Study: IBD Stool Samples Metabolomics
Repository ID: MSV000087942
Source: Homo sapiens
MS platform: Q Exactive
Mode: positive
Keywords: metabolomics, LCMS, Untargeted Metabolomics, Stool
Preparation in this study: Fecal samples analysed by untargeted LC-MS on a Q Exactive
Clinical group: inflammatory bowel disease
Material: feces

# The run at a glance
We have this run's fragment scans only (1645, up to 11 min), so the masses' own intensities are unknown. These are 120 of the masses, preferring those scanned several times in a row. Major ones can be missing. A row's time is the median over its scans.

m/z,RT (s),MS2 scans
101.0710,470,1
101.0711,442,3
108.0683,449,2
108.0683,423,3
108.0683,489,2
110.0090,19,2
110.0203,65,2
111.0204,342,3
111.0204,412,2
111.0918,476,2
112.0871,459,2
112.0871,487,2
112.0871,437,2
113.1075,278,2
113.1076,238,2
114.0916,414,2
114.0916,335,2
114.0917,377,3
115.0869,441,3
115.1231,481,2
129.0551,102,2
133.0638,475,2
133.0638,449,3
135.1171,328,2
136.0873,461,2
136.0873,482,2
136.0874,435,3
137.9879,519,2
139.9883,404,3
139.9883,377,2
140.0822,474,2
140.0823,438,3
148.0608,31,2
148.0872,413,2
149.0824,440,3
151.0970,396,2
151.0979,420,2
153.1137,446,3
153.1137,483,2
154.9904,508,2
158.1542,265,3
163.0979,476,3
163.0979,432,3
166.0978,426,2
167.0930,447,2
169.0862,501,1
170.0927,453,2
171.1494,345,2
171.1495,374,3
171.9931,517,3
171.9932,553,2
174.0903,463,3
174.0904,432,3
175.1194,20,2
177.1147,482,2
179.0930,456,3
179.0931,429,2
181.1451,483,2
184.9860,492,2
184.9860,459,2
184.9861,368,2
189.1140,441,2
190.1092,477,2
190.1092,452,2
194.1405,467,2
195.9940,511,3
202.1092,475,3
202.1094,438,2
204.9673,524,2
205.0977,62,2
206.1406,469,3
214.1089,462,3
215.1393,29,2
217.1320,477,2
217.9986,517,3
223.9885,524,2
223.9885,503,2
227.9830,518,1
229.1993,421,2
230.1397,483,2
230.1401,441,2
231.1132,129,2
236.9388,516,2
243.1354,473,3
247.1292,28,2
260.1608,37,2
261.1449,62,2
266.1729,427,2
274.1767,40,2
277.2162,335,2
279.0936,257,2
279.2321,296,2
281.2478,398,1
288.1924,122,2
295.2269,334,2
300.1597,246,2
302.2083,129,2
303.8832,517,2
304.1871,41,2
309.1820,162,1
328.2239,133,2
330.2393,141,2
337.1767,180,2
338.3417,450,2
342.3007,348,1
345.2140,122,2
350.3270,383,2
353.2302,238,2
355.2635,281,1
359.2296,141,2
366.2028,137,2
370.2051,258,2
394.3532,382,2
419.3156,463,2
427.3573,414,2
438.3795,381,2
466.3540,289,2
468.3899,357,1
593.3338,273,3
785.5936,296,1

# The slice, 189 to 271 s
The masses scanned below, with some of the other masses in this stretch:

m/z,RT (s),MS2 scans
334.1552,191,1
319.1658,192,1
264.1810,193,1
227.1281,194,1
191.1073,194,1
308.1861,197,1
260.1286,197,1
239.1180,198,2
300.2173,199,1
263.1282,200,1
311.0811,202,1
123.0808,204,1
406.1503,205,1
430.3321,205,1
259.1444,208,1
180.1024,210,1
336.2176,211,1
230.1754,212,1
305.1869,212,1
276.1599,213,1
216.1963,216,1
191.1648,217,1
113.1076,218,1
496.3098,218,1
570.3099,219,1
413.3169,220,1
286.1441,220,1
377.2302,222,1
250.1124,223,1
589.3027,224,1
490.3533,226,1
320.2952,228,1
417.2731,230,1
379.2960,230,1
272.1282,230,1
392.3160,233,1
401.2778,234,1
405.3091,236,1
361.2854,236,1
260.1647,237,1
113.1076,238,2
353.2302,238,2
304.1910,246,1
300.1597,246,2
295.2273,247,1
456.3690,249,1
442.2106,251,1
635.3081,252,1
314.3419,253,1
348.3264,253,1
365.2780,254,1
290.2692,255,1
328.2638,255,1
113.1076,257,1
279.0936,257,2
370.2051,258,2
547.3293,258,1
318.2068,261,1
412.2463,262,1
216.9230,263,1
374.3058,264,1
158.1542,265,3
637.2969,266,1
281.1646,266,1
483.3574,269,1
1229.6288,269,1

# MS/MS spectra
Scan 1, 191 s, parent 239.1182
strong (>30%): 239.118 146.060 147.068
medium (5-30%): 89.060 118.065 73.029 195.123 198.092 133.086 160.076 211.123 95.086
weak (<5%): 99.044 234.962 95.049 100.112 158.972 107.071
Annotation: Likely formula C15H14N2O ([M+H]+, ion C15H15N2O+). This scan alone may not settle the call.
Structure candidates for C15H14N2O [M+H]+, most likely first:
  1-methyl-3-(pyridin-4-ylmethyl)-3H-indol-2-one, CN1C(=O)C(Cc2ccncc2)c2ccccc21: 0.09
  1-methyl-3-(pyridin-3-ylmethyl)-3H-indol-2-one, CN1C(=O)C(Cc2cccnc2)c2ccccc21: 0.03
  not listed: 0.88
Peak assignments:
  m/z 95.049 C6H7O+
  m/z 95.086 C7H11+
  m/z 118.065 C8H8N+
  m/z 146.060 C9H8NO+
  m/z 147.068 C9H9NO+•
  m/z 160.076 C10H10NO+
  m/z 198.092 C13H12NO+
  m/z 211.123 C14H15N2+
  m/z 239.118 C15H15N2O+ (precursor)

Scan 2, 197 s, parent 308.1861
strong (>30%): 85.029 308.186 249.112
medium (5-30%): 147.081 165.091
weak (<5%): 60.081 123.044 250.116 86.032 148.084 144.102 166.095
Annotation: The ion is C17H26NO4+.
Peak assignments:
  m/z 60.081 C3H10N+
  m/z 85.029 C4H5O2+
  m/z 123.044 C7H7O2+
  m/z 147.081 C10H11O+
  m/z 165.091 C10H13O2+
  m/z 249.112 C14H17O4+
  m/z 308.186 C17H26NO4+ (precursor)

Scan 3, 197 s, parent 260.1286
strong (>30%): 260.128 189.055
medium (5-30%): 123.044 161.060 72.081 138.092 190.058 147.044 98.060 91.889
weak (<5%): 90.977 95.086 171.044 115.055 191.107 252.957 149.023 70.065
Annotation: Likely formula C15H17NO3 ([M+H]+, ion C15H18NO3+).
Structure candidates for C15H17NO3 [M+H]+, most likely first:
  O=C(C=CC=Cc1ccc(O)c(O)c1)N1CCCC1 (in silico): 0.17
  not listed: 0.83
Peak assignments:
  m/z 72.081 C4H10N+
  m/z 95.086 C7H11+
  m/z 98.060 C5H8NO+
  m/z 115.055 C9H7+
  m/z 123.044 C7H7O2+
  m/z 138.092 C8H12NO+
  m/z 147.044 C9H7O2+
  m/z 161.060 C10H9O2+
  m/z 171.044 C11H7O2+
  m/z 189.055 C11H9O3+
  m/z 260.128 C15H18NO3+ (precursor)

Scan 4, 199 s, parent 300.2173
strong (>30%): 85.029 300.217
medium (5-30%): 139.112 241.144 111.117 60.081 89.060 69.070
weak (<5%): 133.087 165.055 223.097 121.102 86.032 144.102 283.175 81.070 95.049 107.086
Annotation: [M+H]+ of CAR 9:1, C16H29NO4 (rule-based lipid annotation). The chain is known only by its carbons and double bonds.
Peak assignments:
  m/z 60.081 C3H10N+
  m/z 69.070 C5H9+
  m/z 85.029 C4H5O2+
  m/z 111.117 C8H15+
  m/z 121.102 C9H13+
  m/z 139.112 C9H15O+
  m/z 165.055 C9H9O3+
  m/z 241.144 C13H21O4+
  m/z 300.217 C16H30NO4+ (precursor)

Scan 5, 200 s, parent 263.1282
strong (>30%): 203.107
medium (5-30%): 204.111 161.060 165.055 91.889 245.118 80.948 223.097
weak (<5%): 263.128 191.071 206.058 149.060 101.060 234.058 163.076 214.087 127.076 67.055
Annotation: The ion is C15H19O4+.
Peak assignments:
  m/z 161.060 C10H9O2+
  m/z 165.055 C9H9O3+
  m/z 203.107 C13H15O2+
  m/z 223.097 C12H15O4+
  m/z 245.118 C15H17O3+
  m/z 263.128 C15H19O4+ (precursor)

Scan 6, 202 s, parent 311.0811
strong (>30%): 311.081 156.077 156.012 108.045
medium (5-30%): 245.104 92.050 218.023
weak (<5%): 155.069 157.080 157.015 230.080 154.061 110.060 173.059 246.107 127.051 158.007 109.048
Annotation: [M+H]+ of Sulfadimethoxine (C12H14N4O4S); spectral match. COc1cc(NS(=O)(=O)c2ccc(N)cc2)nc(OC)n1 The spectrum does not separate it from Sulfadoxine (COc1ncnc(NS(=O)(=O)c2ccc(N)cc2)c1OC).
Peak assignments:
  m/z 92.050 C6H6N+
  m/z 108.045 C6H6NO+
  m/z 110.060 C6H8NO+
  m/z 127.051 C5H7N2O2+
  m/z 154.061 C6H8N3O2+
  m/z 156.012 C6H6NO2S+
  m/z 156.077 C6H10N3O2+
  m/z 218.023 C6H8N3O4S+
  m/z 245.104 C12H13N4O2+
  m/z 311.081 C12H15N4O4S+ (precursor)

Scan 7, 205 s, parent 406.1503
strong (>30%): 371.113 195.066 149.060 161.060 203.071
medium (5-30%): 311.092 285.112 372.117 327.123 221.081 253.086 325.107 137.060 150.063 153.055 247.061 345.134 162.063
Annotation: The ion is C20H24NO8+.
Peak assignments:
  m/z 137.060 C8H9O2+
  m/z 149.060 C9H9O2+
  m/z 153.055 C8H9O3+
  m/z 161.060 C10H9O2+
  m/z 195.066 C10H11O4+
  m/z 203.071 C12H11O3+
  m/z 221.081 C12H13O4+
  m/z 247.061 C13H11O5+
  m/z 253.086 C16H13O3+
  m/z 285.112 C17H17O4+
  m/z 311.092 C18H15O5+
  m/z 325.107 C19H17O5+
  m/z 327.123 C19H19O5+
  m/z 345.134 C19H21O6+
  m/z 371.113 C20H19O7+

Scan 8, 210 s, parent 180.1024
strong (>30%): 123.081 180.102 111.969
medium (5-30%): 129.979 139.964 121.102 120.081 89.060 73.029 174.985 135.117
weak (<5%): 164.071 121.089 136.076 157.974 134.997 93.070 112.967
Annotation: The ion is C10H14NO2+.
Peak assignments:
  m/z 73.029 C3H5O2+
  m/z 93.070 C7H9+
  m/z 120.081 C8H10N+
  m/z 121.102 C9H13+
  m/z 123.081 C8H11O+
  m/z 136.076 C8H10NO+
  m/z 164.071 C9H10NO2+
  m/z 180.102 C10H14NO2+ (precursor)

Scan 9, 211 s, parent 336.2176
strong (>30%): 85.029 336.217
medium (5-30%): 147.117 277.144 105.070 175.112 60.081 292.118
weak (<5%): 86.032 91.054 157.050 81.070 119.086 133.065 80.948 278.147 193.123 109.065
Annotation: The ion is C19H30NO4+.
Peak assignments:
  m/z 60.081 C3H10N+
  m/z 81.070 C6H9+
  m/z 85.029 C4H5O2+
  m/z 91.054 C7H7+
  m/z 105.070 C8H9+
  m/z 147.117 C11H15+
  m/z 157.050 C7H9O4+
  m/z 175.112 C12H15O+
  m/z 277.144 C16H21O4+
  m/z 336.217 C19H30NO4+ (precursor)

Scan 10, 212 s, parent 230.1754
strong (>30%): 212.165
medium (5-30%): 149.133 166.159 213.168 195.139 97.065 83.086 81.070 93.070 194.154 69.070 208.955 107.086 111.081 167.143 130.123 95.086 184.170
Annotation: Likely formula C12H23NO3 ([M+H]+, ion C12H24NO3+). Likely class: Fatty Acyls.
Structure candidates for C12H23NO3 [M+H]+, most likely first:
  12-amino-12-oxododecanoic acid, NC(=O)CCCCCCCCCCC(=O)O (in silico): 0.21
  not listed: 0.79
Peak assignments:
  m/z 69.070 C5H9+
  m/z 81.070 C6H9+
  m/z 83.086 C6H11+
  m/z 93.070 C7H9+
  m/z 95.086 C7H11+
  m/z 97.065 C6H9O+
  m/z 107.086 C8H11+
  m/z 111.081 C7H11O+
  m/z 130.123 C7H16NO+
  m/z 149.133 C11H17+
  m/z 166.159 C11H20N+
  m/z 167.143 C11H19O+
  m/z 184.170 C11H22NO+
  m/z 194.154 C12H20NO+
  m/z 195.139 C12H19O2+
  m/z 212.165 C12H22NO2+

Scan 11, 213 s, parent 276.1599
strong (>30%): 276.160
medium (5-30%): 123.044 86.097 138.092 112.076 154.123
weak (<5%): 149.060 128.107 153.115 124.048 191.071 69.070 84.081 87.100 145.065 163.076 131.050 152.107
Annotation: Level 3: related to the [M+H]+ ion of Piperanine, O=C(C=CCCc1ccc2c(c1)OCO2)N1CCCCC1, with -C (-12.0000 Da). Ion C16H22NO3+, neutral C16H21NO3. The link is tentative.
Peak assignments:
  m/z 69.070 C5H9+
  m/z 84.081 C5H10N+
  m/z 86.097 C5H12N+
  m/z 112.076 C6H10NO+
  m/z 123.044 C7H7O2+
  m/z 128.107 C7H14NO+
  m/z 131.050 C9H7O+
  m/z 138.092 C8H12NO+
  m/z 145.065 C10H9O+
  m/z 149.060 C9H9O2+
  m/z 152.107 C9H14NO+
  m/z 154.123 C9H16NO+
  m/z 163.076 C10H11O2+
  m/z 191.071 C11H11O3+
  m/z 276.160 C16H22NO3+ (precursor)

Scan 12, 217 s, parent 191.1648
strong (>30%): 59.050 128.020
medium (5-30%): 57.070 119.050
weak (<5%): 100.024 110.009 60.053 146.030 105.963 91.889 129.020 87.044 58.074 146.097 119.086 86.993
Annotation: Likely formula C10H22O3 ([M+H]+, ion C10H23O3+).
Structure candidates for C10H22O3 [M+H]+, most likely first:
  1-(1-butoxypropan-2-yloxy)propan-2-ol, CCCCOCC(C)OCC(C)O: 0.27
  2-(2-butoxypropoxy)propan-1-ol, CCCCOC(C)COC(C)CO: 0.05
  3-(3-butoxypropoxy)propan-1-ol, CCCCOCCCOCCCO (in silico): 0.03
  1-(2-butoxypropoxy)propan-2-ol, CCCCOC(C)COCC(C)O: 0.03
  not listed: 0.62
Peak assignments:
  m/z 57.070 C4H9+
  m/z 59.050 C3H7O+

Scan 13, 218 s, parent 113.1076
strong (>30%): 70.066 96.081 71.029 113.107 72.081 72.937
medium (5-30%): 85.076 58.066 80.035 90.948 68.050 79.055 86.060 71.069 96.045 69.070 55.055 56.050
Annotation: The ion is C6H13N2+.
Peak assignments:
  m/z 55.055 C4H7+
  m/z 56.050 C3H6N+
  m/z 58.066 C3H8N+
  m/z 68.050 C4H6N+
  m/z 69.070 C5H9+
  m/z 70.066 C4H8N+
  m/z 72.081 C4H10N+
  m/z 85.076 C4H9N2+
  m/z 96.081 C6H10N+
  m/z 113.107 C6H13N2+ (precursor)

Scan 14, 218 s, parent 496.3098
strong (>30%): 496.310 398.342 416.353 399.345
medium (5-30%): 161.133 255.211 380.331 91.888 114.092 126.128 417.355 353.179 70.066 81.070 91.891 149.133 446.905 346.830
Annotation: Likely formula C27H45NO5S ([M+H]+, ion C27H46NO5S+). Likely class: Steroids and steroid derivatives.
Structure candidates for C27H45NO5S [M+H]+, most likely first:
  CC1CCC2(NC1)OC1CC3C4CCC5CC(OS(=O)(=O)O)CCC5(C)C4CCC3(C)C1C2C (in silico): 0.19
  not listed: 0.81
Peak assignments:
  m/z 70.066 C4H8N+
  m/z 81.070 C6H9+
  m/z 114.092 C6H12NO+
  m/z 126.128 C8H16N+
  m/z 149.133 C11H17+
  m/z 161.133 C12H17+
  m/z 255.211 C19H27+
  m/z 353.179 C19H29O4S+
  m/z 398.342 C27H44NO+
  m/z 416.353 C27H46NO2+
  m/z 496.310 C27H46NO5S+ (precursor)

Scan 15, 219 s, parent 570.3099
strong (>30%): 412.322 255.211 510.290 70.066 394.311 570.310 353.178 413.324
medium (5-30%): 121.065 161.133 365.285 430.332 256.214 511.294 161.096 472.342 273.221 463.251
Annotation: Likely formula C29H47NO8S ([M+H]+, ion C29H48NO8S+). Likely class: Steroids and steroid derivatives.
Peak assignments:
  m/z 70.066 C4H8N+
  m/z 121.065 C8H9O+
  m/z 161.096 C11H13O+
  m/z 161.133 C12H17+
  m/z 255.211 C19H27+
  m/z 273.221 C19H29O+
  m/z 353.178 C19H29O4S+
  m/z 365.285 C26H37O+
  m/z 394.311 C27H40NO+
  m/z 412.322 C27H42NO2+
  m/z 430.332 C27H44NO3+
  m/z 463.251 C26H39O5S+
  m/z 472.342 C29H46NO4+
  m/z 510.290 C27H44NO6S+
  m/z 570.310 C29H48NO8S+ (precursor)

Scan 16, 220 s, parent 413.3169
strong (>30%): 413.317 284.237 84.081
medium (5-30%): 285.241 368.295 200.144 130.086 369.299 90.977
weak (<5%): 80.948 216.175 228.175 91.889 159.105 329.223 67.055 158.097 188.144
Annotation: Best ion formula, uncertain: C26H41N2O2+.
Peak assignments:
  m/z 84.081 C5H10N+
  m/z 130.086 C6H12NO2+
  m/z 200.144 C14H18N+
  m/z 284.237 C20H30N+
  m/z 368.295 C25H38NO+
  m/z 413.317 C26H41N2O2+ (precursor)

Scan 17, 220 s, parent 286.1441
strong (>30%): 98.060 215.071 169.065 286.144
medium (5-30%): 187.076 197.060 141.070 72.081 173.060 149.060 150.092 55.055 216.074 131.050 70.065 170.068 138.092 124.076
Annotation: Likely formula C17H19NO3 ([M+H]+, ion C17H20NO3+).
Structure candidates for C17H19NO3 [M+H]+, most likely first:
  O=C(C=CC=CC=Cc1ccc(O)c(O)c1)N1CCCC1 (in silico): 0.17
  not listed: 0.83
Peak assignments:
  m/z 55.055 C4H7+
  m/z 70.065 C4H8N+
  m/z 72.081 C4H10N+
  m/z 98.060 C5H8NO+
  m/z 124.076 C7H10NO+
  m/z 131.050 C9H7O+
  m/z 138.092 C8H12NO+
  m/z 141.070 C11H9+
  m/z 149.060 C9H9O2+
  m/z 150.092 C9H12NO+
  m/z 169.065 C12H9O+
  m/z 173.060 C11H9O2+
  m/z 187.076 C12H11O2+
  m/z 197.060 C13H9O2+
  m/z 215.071 C13H11O3+
  m/z 286.144 C17H20NO3+ (precursor)

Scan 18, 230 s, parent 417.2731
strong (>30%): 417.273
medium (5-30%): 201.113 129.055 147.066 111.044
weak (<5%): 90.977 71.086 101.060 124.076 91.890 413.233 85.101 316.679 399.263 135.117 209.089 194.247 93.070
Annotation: The ion is C22H38N2NaO4+. Another ion of the same compound would help confirm this.
Peak assignments:
  m/z 71.086 C5H11+
  m/z 85.101 C6H13+
  m/z 93.070 C7H9+
  m/z 101.060 C5H9O2+
  m/z 111.044 C6H7O2+
  m/z 124.076 C7H10NO+
  m/z 129.055 C6H9O3+
  m/z 135.117 C10H15+
  m/z 147.066 C6H11O4+
  m/z 201.113 C10H17O4+
  m/z 399.263 C22H36N2NaO3+
  m/z 417.273 C22H38N2NaO4+ (precursor)

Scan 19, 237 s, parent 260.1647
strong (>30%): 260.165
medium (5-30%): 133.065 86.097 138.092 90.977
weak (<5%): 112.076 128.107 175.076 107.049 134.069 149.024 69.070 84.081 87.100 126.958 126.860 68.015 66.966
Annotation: Likely formula C16H21NO2 ([M+H]+, ion C16H22NO2+).
Peak assignments:
  m/z 69.070 C5H9+
  m/z 84.081 C5H10N+
  m/z 86.097 C5H12N+
  m/z 107.049 C7H7O+
  m/z 112.076 C6H10NO+
  m/z 128.107 C7H14NO+
  m/z 133.065 C9H9O+
  m/z 138.092 C8H12NO+
  m/z 175.076 C11H11O2+
  m/z 260.165 C16H22NO2+ (precursor)

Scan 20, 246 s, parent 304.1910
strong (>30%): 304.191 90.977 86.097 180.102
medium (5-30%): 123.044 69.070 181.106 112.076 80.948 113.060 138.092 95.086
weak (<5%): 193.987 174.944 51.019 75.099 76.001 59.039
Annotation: The ion is C18H26NO3+.
Peak assignments:
  m/z 69.070 C5H9+
  m/z 86.097 C5H12N+
  m/z 95.086 C7H11+
  m/z 112.076 C6H10NO+
  m/z 113.060 C6H9O2+
  m/z 123.044 C7H7O2+
  m/z 138.092 C8H12NO+
  m/z 180.102 C10H14NO2+
  m/z 304.191 C18H26NO3+ (precursor)

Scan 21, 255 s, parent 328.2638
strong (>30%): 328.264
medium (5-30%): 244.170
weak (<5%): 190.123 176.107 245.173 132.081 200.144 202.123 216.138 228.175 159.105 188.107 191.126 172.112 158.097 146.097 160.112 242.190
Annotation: The ion is C22H34NO+.
Peak assignments:
  m/z 132.081 C9H10N+
  m/z 146.097 C10H12N+
  m/z 158.097 C11H12N+
  m/z 160.112 C11H14N+
  m/z 172.112 C12H14N+
  m/z 176.107 C11H14NO+
  m/z 188.107 C12H14NO+
  m/z 190.123 C12H16NO+
  m/z 200.144 C14H18N+
  m/z 202.123 C13H16NO+
  m/z 216.138 C14H18NO+
  m/z 228.175 C16H22N+
  m/z 244.170 C16H22NO+
  m/z 328.264 C22H34NO+ (precursor)

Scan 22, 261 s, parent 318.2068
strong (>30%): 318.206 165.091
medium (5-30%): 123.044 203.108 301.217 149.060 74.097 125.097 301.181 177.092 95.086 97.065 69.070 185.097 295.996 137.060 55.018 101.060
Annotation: The ion is C19H28NO3+.
Peak assignments:
  m/z 55.018 C3H3O+
  m/z 69.070 C5H9+
  m/z 95.086 C7H11+
  m/z 97.065 C6H9O+
  m/z 101.060 C5H9O2+
  m/z 123.044 C7H7O2+
  m/z 125.097 C8H13O+
  m/z 137.060 C8H9O2+
  m/z 149.060 C9H9O2+
  m/z 165.091 C10H13O2+
  m/z 177.092 C11H13O2+
  m/z 185.097 C13H13O+
  m/z 203.108 C13H15O2+
  m/z 301.181 C19H25O3+
  m/z 318.206 C19H28NO3+ (precursor)

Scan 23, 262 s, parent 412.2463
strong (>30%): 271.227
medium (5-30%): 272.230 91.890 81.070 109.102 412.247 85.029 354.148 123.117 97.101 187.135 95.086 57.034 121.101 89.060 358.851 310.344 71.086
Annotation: Level 3: LPE 13:0 | C18H38NO7P | [M+H]+.
Peak assignments:
  m/z 57.034 C3H5O+
  m/z 71.086 C5H11+
  m/z 81.070 C6H9+
  m/z 85.029 C4H5O2+
  m/z 89.060 C4H9O2+
  m/z 95.086 C7H11+
  m/z 97.101 C7H13+
  m/z 109.102 C8H13+
  m/z 121.101 C9H13+
  m/z 123.117 C9H15+
  m/z 271.227 C16H31O3+
  m/z 412.247 C18H39NO7P+ (precursor)

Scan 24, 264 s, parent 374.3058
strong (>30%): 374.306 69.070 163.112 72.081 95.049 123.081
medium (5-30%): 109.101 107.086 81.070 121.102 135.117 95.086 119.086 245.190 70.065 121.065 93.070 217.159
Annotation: The ion is C24H40NO2+.
Peak assignments:
  m/z 69.070 C5H9+
  m/z 70.065 C4H8N+
  m/z 72.081 C4H10N+
  m/z 81.070 C6H9+
  m/z 93.070 C7H9+
  m/z 95.049 C6H7O+
  m/z 95.086 C7H11+
  m/z 107.086 C8H11+
  m/z 109.101 C8H13+
  m/z 119.086 C9H11+
  m/z 121.065 C8H9O+
  m/z 121.102 C9H13+
  m/z 123.081 C8H11O+
  m/z 135.117 C10H15+
  m/z 163.112 C11H15O+
  m/z 217.159 C15H21O+
  m/z 245.190 C17H25O+
  m/z 374.306 C24H40NO2+ (precursor)

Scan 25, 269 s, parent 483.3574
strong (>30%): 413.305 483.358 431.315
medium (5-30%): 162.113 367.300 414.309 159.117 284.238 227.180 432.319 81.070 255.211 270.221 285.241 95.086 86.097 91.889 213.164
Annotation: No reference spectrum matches. No confident formula. Low-mass fragments fit 162.113 C7H16NO3+, 159.117 C12H15+, 95.086 C7H11+, 86.097 C5H12N+, 81.070 C6H9+.

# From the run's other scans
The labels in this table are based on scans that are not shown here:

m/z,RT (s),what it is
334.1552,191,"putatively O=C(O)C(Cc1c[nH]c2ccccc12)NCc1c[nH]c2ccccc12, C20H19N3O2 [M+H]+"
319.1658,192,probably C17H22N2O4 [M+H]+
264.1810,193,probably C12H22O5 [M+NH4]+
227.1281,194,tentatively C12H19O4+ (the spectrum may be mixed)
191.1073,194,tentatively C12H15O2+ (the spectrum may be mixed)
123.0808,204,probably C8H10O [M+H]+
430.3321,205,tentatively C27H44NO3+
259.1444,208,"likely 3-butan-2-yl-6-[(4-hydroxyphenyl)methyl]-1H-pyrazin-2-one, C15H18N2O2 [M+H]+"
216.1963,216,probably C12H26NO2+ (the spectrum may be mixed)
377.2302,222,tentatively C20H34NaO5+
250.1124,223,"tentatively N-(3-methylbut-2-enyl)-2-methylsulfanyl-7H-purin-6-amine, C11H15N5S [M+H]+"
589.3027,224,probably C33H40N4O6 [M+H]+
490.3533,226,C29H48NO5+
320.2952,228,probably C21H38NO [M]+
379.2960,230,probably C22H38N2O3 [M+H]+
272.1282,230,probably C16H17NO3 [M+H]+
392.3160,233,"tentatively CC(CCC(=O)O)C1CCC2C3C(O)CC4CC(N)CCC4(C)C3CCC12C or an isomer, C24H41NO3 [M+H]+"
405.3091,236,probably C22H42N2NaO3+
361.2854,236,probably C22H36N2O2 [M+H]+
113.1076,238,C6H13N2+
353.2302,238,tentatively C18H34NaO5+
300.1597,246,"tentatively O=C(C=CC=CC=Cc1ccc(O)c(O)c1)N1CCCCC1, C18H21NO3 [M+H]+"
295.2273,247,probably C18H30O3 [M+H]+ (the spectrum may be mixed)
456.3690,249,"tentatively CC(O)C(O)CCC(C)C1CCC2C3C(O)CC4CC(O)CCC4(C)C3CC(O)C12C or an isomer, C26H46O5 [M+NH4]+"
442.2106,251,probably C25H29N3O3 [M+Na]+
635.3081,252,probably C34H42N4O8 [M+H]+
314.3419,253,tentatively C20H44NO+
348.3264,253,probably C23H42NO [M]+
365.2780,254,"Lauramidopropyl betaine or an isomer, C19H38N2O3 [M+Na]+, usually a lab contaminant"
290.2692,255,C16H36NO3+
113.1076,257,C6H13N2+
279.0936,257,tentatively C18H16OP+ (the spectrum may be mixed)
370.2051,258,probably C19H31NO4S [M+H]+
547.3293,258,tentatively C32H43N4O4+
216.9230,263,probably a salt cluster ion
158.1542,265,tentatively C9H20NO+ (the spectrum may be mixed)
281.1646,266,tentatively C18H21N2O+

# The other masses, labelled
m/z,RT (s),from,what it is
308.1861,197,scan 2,C17H26NO4+
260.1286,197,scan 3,probably C15H17NO3 [M+H]+
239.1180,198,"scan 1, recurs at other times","probably C15H14N2O [M+H]+ (perhaps background, or a peak's tail)"
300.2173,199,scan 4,"CAR 9:1, C16H29NO4 [M+H]+"
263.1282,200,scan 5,C15H19O4+
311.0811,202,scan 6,"putatively Sulfadimethoxine or an isomer, C12H14N4O4S [M+H]+, often an added standard"
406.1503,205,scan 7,C20H24NO8+
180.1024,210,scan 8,C10H14NO2+
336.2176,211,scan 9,C19H30NO4+
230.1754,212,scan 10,probably C12H23NO3 [M+H]+
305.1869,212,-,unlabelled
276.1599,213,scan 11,probably C16H21NO3 [M+H]+
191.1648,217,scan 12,probably C10H22O3 [M+H]+
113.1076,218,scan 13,C6H13N2+
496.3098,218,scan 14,probably C27H45NO5S [M+H]+
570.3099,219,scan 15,probably C29H47NO8S [M+H]+
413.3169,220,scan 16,tentatively C26H41N2O2+
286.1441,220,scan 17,probably C17H19NO3 [M+H]+
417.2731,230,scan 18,probably C22H38N2NaO4+
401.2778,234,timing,probably [M+Na]+ of the molecule that gives 379.2960 (C22H38N2O3)
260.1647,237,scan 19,probably C16H21NO2 [M+H]+
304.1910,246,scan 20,C18H26NO3+
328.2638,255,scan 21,C22H34NO+
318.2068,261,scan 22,C19H28NO3+
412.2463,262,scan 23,"LPE 13:0, C18H38NO7P [M+H]+"
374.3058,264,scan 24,C24H40NO2+
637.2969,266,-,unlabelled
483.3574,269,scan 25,unlabelled
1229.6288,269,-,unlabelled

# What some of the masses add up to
- At 230 s, 2 masses probably come from one molecule, C22H38N2O3: 379.2960 [M+H]+ and 401.2778 [M+Na]+.